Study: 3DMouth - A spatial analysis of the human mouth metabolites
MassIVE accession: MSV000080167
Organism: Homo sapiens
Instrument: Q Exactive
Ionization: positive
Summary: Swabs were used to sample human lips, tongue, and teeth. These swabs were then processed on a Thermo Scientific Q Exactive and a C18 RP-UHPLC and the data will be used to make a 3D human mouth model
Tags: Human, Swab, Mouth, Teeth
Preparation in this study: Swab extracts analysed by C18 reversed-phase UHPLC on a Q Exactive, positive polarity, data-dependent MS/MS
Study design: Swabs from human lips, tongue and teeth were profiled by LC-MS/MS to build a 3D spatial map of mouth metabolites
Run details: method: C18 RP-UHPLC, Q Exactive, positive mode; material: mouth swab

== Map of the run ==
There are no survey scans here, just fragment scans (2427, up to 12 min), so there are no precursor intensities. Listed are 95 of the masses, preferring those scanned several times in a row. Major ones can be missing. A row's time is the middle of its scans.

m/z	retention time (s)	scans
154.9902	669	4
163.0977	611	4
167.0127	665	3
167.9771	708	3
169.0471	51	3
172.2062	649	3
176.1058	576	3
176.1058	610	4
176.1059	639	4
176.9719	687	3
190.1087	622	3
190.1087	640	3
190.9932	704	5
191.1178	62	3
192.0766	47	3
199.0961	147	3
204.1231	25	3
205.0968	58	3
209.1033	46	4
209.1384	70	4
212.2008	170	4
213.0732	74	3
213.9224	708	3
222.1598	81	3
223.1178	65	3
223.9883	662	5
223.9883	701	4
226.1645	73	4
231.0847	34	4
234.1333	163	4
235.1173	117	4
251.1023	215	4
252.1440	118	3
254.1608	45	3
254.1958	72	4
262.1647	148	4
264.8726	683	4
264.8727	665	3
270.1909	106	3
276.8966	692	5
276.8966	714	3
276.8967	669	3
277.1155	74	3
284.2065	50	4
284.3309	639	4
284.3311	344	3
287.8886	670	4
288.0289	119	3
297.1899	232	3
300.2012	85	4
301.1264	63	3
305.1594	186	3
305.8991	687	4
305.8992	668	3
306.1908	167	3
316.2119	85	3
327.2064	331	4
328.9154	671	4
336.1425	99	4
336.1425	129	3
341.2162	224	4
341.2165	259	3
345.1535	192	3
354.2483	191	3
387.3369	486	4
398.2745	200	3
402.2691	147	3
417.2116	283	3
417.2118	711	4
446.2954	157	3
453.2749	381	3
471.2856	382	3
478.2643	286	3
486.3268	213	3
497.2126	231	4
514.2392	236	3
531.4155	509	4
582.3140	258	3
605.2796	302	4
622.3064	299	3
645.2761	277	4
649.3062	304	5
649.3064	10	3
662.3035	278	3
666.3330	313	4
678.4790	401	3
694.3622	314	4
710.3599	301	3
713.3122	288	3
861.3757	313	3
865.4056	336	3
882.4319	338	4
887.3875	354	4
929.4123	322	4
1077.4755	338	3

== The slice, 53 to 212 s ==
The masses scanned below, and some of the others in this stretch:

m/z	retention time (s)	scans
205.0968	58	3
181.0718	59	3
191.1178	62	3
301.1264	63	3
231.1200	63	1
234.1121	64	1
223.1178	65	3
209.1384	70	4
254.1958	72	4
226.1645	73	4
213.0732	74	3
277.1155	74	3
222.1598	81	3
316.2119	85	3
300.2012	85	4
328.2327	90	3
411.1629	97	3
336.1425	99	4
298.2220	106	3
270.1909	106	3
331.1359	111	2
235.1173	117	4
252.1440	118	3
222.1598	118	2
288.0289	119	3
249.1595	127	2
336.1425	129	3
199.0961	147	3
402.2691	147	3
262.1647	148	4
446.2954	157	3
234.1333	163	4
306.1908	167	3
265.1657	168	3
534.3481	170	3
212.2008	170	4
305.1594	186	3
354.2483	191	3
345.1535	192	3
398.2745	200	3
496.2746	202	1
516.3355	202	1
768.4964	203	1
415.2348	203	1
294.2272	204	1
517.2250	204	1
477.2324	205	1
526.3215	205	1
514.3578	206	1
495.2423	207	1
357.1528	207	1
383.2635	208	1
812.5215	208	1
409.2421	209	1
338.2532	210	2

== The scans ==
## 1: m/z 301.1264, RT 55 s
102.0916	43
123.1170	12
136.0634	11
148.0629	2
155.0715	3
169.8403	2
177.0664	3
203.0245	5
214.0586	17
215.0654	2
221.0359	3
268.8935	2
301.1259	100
C13H18N4NaO3+; most likely C13H18N4O3 as [M+Na]+. No structure assigned. Another ion of the same compound would help confirm this.
Fragment ions: 102.0916 C5H12NO+ | 123.1170 C9H15+ | 214.0586 C9H9N3NaO2+ (loss of C4H9NO) | 301.1259 C13H18N4NaO3+ precursor

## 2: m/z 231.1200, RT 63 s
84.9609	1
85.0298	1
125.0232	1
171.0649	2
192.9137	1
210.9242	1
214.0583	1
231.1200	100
Ion formula probably C9H20NaO5+. A better scan would help confirm this.

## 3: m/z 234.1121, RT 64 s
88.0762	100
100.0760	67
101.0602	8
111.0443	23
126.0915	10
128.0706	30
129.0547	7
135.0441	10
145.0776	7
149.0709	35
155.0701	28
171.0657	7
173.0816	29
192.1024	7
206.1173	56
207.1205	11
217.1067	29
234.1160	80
Ranked ion formulas (unconfirmed): C13H16NO3+ 0.50. Losses from the precursor: CO to 206.1173. Fragments with one fitting formula: 88.0762 C4H10NO+.

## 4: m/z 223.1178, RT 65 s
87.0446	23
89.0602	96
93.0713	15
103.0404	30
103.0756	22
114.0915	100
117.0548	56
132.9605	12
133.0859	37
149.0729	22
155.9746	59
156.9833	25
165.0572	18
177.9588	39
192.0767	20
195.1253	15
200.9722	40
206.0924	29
Composition C9H19O6+; not identified further.

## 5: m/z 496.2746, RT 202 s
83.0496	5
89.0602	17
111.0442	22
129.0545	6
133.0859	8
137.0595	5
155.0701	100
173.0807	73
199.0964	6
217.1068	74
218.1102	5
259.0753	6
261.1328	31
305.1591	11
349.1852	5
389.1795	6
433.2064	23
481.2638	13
C22H42NO11+; most likely C22H38O11 as [M+NH4]+. No structure assigned.
Fragment ions: 83.0496 C5H7O+ | 89.0602 C4H9O2+ | 111.0442 C6H7O2+ | 129.0545 C6H9O3+ | 137.0595 C8H9O2+ | 199.0964 C10H15O4+ | 217.1068 C10H17O5+ | 259.0753 C18H11O2+ | 261.1328 C12H21O6+ | 305.1591 C14H25O7+ | 349.1852 C16H29O8+ | 433.2064 C20H33O10+

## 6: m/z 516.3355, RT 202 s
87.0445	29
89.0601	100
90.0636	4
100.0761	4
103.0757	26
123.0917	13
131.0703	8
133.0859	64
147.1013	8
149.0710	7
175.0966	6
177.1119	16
Ion formula probably C23H50NO11+.
Fragment ions: 87.0445 C4H7O2+ | 89.0601 C4H9O2+ | 103.0757 C5H11O2+ | 131.0703 C6H11O3+ | 147.1013 C7H15O3+ | 175.0966 C8H15O4+ | 177.1119 C8H17O4+
Possible structures for C23H46O11 [M+NH4]+ (probability): 0.15 C=CCOCCOCCOCCOCCOCCOCCOCCOCCOCCOCCO | 0.07 C=C(C)OCCOCCOCCOCCOCCOCCOCCOCCOCCOCCO (in silico) | 0.78 something else

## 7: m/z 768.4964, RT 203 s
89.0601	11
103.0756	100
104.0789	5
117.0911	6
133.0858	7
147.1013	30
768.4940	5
Tentatively COCCOCCOCCOCCOCCOCCOCCOCCOCCOCCOCCOCCOCCOCCOCCOCCOC (C34H70O17, [M+NH4]+).
Fragment ions: 89.0601 C4H9O2+ | 103.0756 C5H11O2+ | 117.0911 C6H13O2+ | 147.1013 C7H15O3+ | 768.4940 C34H74NO17+ precursor
Possible structures for C34H70O17 [M+NH4]+ (probability): 0.64 COCCOCCOCCOCCOCCOCCOCCOCCOCCOCCOCCOCCOCCOCCOCCOCCOC | 0.36 something else

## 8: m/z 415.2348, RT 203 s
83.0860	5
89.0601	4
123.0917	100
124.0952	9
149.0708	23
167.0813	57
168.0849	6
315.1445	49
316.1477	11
Ion formula probably C22H31N4O4+.
Fragment ions: 83.0860 C6H11+ | 123.0917 C7H11N2+ | 149.0708 C8H9N2O+ | 167.0813 C8H11N2O2+ | 315.1445 C16H19N4O3+

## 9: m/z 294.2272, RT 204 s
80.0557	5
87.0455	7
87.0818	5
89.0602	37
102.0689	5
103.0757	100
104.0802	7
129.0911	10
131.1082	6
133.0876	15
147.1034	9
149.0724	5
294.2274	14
Ion formula probably C14H32NO5+.
Fragment ions: 87.0455 C4H7O2+ | 87.0818 C5H11O+ | 89.0602 C4H9O2+ | 103.0757 C5H11O2+ | 129.0911 C7H13O2+ | 131.1082 C7H15O2+ | 294.2274 C14H32NO5+ precursor

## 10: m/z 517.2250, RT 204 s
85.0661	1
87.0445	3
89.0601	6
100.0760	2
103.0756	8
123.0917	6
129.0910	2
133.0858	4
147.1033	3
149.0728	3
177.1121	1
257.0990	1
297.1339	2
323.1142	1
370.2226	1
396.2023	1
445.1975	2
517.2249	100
Fragments with one fitting formula: 123.0917 C7H11N2+, 89.0601 C4H9O2+, 87.0445 C4H7O2+, 85.0661 C5H9O+. Often a marker: 89.0601 (polyethylene glycol unit); isomers are possible.

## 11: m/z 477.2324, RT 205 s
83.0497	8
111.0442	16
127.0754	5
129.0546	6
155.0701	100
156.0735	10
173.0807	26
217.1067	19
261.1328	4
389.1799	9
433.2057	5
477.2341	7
C22H37O11+; most likely C22H36O11 as [M+H]+. No structure assigned.
Fragment ions: 83.0497 C5H7O+ | 111.0442 C6H7O2+ | 127.0754 C7H11O2+ | 129.0546 C6H9O3+ | 217.1067 C10H17O5+ | 261.1328 C12H21O6+ | 389.1799 C18H29O9+ (loss of C4H8O2) | 433.2057 C20H33O10+ (loss of C2H4O) | 477.2341 C22H37O11+ precursor
Possible structures for C22H36O11 [M+H]+ (probability): 0.20 O=C1CCCCC(=O)OCCOCCOC(=O)CCCCC(=O)OCCOCCOCCO1 (in silico) | 0.80 something else

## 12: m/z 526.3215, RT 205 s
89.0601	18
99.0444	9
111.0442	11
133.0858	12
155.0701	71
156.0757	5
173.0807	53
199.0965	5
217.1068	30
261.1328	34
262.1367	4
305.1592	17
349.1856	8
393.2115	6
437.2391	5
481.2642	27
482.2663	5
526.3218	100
Ion formula probably C24H48NO11+.
Fragment ions: 89.0601 C4H9O2+ | 99.0444 C5H7O2+ | 111.0442 C6H7O2+ | 199.0965 C10H15O4+ | 217.1068 C10H17O5+ | 261.1328 C12H21O6+ | 305.1592 C14H25O7+ | 349.1856 C16H29O8+ | 393.2115 C18H33O9+ | 437.2391 C20H37O10+ (loss of C4H11NO) | 481.2642 C22H41O11+ (loss of C2H7N) | 526.3218 C24H48NO11+ precursor

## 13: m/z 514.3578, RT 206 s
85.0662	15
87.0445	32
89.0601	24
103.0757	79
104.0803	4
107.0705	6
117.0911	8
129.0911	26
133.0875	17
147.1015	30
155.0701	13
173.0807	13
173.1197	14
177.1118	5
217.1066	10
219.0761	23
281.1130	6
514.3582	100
Ranked ion formulas (unconfirmed): C24H52NO10+ 0.30. Fragments with one fitting formula: 107.0705 C4H11O3+, 89.0601 C4H9O2+, 87.0445 C4H7O2+, 85.0662 C5H9O+. Often a marker: 89.0601 (polyethylene glycol unit); isomers are possible.

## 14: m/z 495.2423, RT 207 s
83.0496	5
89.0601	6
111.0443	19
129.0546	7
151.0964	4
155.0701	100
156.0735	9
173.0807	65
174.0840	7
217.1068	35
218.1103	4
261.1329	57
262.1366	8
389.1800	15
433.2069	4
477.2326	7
Ion formula probably C22H39O12+. Another ion of the same compound would help confirm this.
Fragment ions: 83.0496 C5H7O+ | 89.0601 C4H9O2+ | 111.0443 C6H7O2+ | 129.0546 C6H9O3+ | 151.0964 C6H15O4+ | 217.1068 C10H17O5+ | 261.1329 C12H21O6+ | 389.1800 C18H29O9+ | 433.2069 C20H33O10+ (loss of C2H6O2) | 477.2326 C22H37O11+ (loss of H2O)

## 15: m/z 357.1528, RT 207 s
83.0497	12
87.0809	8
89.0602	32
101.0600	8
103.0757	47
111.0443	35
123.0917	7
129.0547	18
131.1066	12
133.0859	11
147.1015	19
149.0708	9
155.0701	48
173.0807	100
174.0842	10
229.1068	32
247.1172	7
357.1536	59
Ion formula probably C17H25O8+.
Fragment ions: 83.0497 C5H7O+ | 87.0809 C5H11O+ | 89.0602 C4H9O2+ | 101.0600 C5H9O2+ | 103.0757 C5H11O2+ | 111.0443 C6H7O2+ | 129.0547 C6H9O3+ | 131.1066 C7H15O2+ | 147.1015 C7H15O3+ | 229.1068 C11H17O5+ | 247.1172 C11H19O6+ | 357.1536 C17H25O8+ precursor

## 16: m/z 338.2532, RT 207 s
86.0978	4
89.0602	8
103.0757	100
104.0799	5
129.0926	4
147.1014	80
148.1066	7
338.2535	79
Ion formula probably C16H36NO6+.
Fragment ions: 86.0978 C5H12N+ | 89.0602 C4H9O2+ | 103.0757 C5H11O2+ | 129.0926 C7H13O2+ | 147.1014 C7H15O3+ | 338.2535 C16H36NO6+ precursor

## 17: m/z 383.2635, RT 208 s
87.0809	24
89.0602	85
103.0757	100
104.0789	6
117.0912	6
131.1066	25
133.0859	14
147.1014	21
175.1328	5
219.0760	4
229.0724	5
Tentatively CCCOCCOCCOCCOCCOCCOCCOCCOC (C18H38O8, [M+H]+).
Fragment ions: 87.0809 C5H11O+ | 89.0602 C4H9O2+ | 103.0757 C5H11O2+ | 117.0912 C6H13O2+ | 131.1066 C7H15O2+ | 147.1014 C7H15O3+ | 175.1328 C9H19O3+
Possible structures for C18H38O8 [M+H]+ (probability): 0.52 CCCOCCOCCOCCOCCOCCOCCOCCOC | 0.13 COCCOCCOCCOCCOCCOCCOCCOC(C)C | 0.35 something else

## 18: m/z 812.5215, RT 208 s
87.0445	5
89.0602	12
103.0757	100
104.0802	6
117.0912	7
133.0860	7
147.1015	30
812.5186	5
Tentatively COCCOCCOCCOCCOCCOCCOCCOCCOCCOCCOCCOCCOCCOCCOCCOCCOCCOC (C36H74O18, [M+NH4]+). Likely class: Organooxygen compounds.
Fragment ions: 87.0445 C4H7O2+ | 89.0602 C4H9O2+ | 103.0757 C5H11O2+ | 117.0912 C6H13O2+ | 147.1015 C7H15O3+ | 812.5186 C36H78NO18+ precursor
Possible structures for C36H74O18 [M+NH4]+ (probability): 0.58 COCCOCCOCCOCCOCCOCCOCCOCCOCCOCCOCCOCCOCCOCCOCCOCCOCCOC | 0.05 COCCOCCOCCOCCOCCOCC(COCCOCCOCCOCCOCCOC)OCCOCCOCCOCCOCCOC | 0.37 something else

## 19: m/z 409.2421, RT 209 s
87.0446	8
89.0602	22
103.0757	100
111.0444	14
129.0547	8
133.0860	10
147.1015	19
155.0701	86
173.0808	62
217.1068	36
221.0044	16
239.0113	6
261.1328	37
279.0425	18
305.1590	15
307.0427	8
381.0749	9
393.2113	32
Ranked ion formulas (unconfirmed): C19H37O9+ 0.39. Fragments with one fitting formula: 89.0602 C4H9O2+, 87.0446 C4H7O2+. Often a marker: 89.0602 (polyethylene glycol unit); isomers are possible.

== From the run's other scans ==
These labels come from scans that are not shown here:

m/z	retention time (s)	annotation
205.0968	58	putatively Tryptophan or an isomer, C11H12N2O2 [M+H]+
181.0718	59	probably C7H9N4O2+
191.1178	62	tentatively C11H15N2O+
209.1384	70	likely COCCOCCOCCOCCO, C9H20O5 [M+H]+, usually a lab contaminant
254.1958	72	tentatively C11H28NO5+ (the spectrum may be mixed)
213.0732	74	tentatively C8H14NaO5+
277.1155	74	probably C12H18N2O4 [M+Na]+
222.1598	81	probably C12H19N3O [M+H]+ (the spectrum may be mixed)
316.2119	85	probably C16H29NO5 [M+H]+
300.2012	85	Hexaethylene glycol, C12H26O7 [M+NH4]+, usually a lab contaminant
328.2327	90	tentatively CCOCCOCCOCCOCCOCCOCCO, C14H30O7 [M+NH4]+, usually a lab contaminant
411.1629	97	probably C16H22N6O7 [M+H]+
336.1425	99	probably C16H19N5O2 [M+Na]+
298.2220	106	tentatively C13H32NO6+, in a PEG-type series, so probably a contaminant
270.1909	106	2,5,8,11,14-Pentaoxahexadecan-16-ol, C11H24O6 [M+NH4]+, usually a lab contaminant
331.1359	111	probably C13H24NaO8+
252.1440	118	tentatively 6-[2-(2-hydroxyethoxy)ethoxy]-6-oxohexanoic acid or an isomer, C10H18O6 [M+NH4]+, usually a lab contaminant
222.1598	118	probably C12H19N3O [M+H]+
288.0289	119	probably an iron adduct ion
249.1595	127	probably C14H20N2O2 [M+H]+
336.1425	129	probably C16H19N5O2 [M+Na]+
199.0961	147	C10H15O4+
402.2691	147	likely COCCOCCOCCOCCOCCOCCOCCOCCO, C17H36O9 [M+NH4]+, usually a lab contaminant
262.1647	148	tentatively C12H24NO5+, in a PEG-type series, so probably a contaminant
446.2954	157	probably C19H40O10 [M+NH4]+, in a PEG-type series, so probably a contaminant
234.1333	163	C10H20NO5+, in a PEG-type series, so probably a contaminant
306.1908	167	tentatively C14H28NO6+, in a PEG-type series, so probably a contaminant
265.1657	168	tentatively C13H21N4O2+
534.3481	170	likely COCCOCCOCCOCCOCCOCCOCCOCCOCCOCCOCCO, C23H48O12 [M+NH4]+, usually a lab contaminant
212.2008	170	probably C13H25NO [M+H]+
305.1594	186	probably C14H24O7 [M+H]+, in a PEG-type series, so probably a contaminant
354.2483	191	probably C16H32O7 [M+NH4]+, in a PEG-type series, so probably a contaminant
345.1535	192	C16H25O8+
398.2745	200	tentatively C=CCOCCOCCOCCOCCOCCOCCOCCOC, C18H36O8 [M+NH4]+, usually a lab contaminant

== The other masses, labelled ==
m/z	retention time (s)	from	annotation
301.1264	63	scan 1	probably C13H18N4O3 [M+Na]+
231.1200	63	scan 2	tentatively C9H20NaO5+
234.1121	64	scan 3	no label
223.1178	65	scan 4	probably C9H19O6+
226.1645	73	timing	probably [M+NH4]+ of the molecule that gives 209.1384 (likely COCCOCCOCCOCCO), usually a lab contaminant
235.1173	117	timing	probably [M+H]+ of the molecule that gives 252.1440 (C10H18O6), usually a lab contaminant
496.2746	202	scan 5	probably C22H38O11 [M+NH4]+
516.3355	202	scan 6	tentatively C23H50NO11+, in a PEG-type series, so probably a contaminant
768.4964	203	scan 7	tentatively COCCOCCOCCOCCOCCOCCOCCOCCOCCOCCOCCOCCOCCOCCOCCOCCOC, C34H70O17 [M+NH4]+, usually a lab contaminant
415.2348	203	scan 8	tentatively C22H31N4O4+
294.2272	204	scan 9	tentatively C14H32NO5+, in a PEG-type series, so probably a contaminant
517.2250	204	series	likely a PEG-type polymer or detergent, one of a series 44.026 Da apart in neutral mass
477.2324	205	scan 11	probably C22H36O11 [M+H]+
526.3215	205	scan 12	tentatively C24H48NO11+, in a PEG-type series, so probably a contaminant
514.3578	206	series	likely a PEG-type polymer or detergent, one of a series 44.026 Da apart in neutral mass
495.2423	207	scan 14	tentatively C22H39O12+, in a PEG-type series, so probably a contaminant
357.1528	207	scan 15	tentatively C17H25O8+
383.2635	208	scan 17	tentatively CCCOCCOCCOCCOCCOCCOCCOCCOC, C18H38O8 [M+H]+, usually a lab contaminant
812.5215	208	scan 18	tentatively COCCOCCOCCOCCOCCOCCOCCOCCOCCOCCOCCOCCOCCOCCOCCOCCOCCOC, C36H74O18 [M+NH4]+, usually a lab contaminant
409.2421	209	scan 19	no label
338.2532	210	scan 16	tentatively C16H36NO6+, in a PEG-type series, so probably a contaminant

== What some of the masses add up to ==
- At 70 s, 2 masses probably come from one molecule, likely COCCOCCOCCOCCO (C9H20O5), usually a lab contaminant: 209.1384 [M+H]+ and 226.1645 [M+NH4]+.
- At 118 s, 2 masses probably come from one molecule, tentatively 6-[2-(2-hydroxyethoxy)ethoxy]-6-oxohexanoic acid or an isomer (C10H18O6), usually a lab contaminant: 252.1440 [M+NH4]+ and 235.1173 [M+H]+.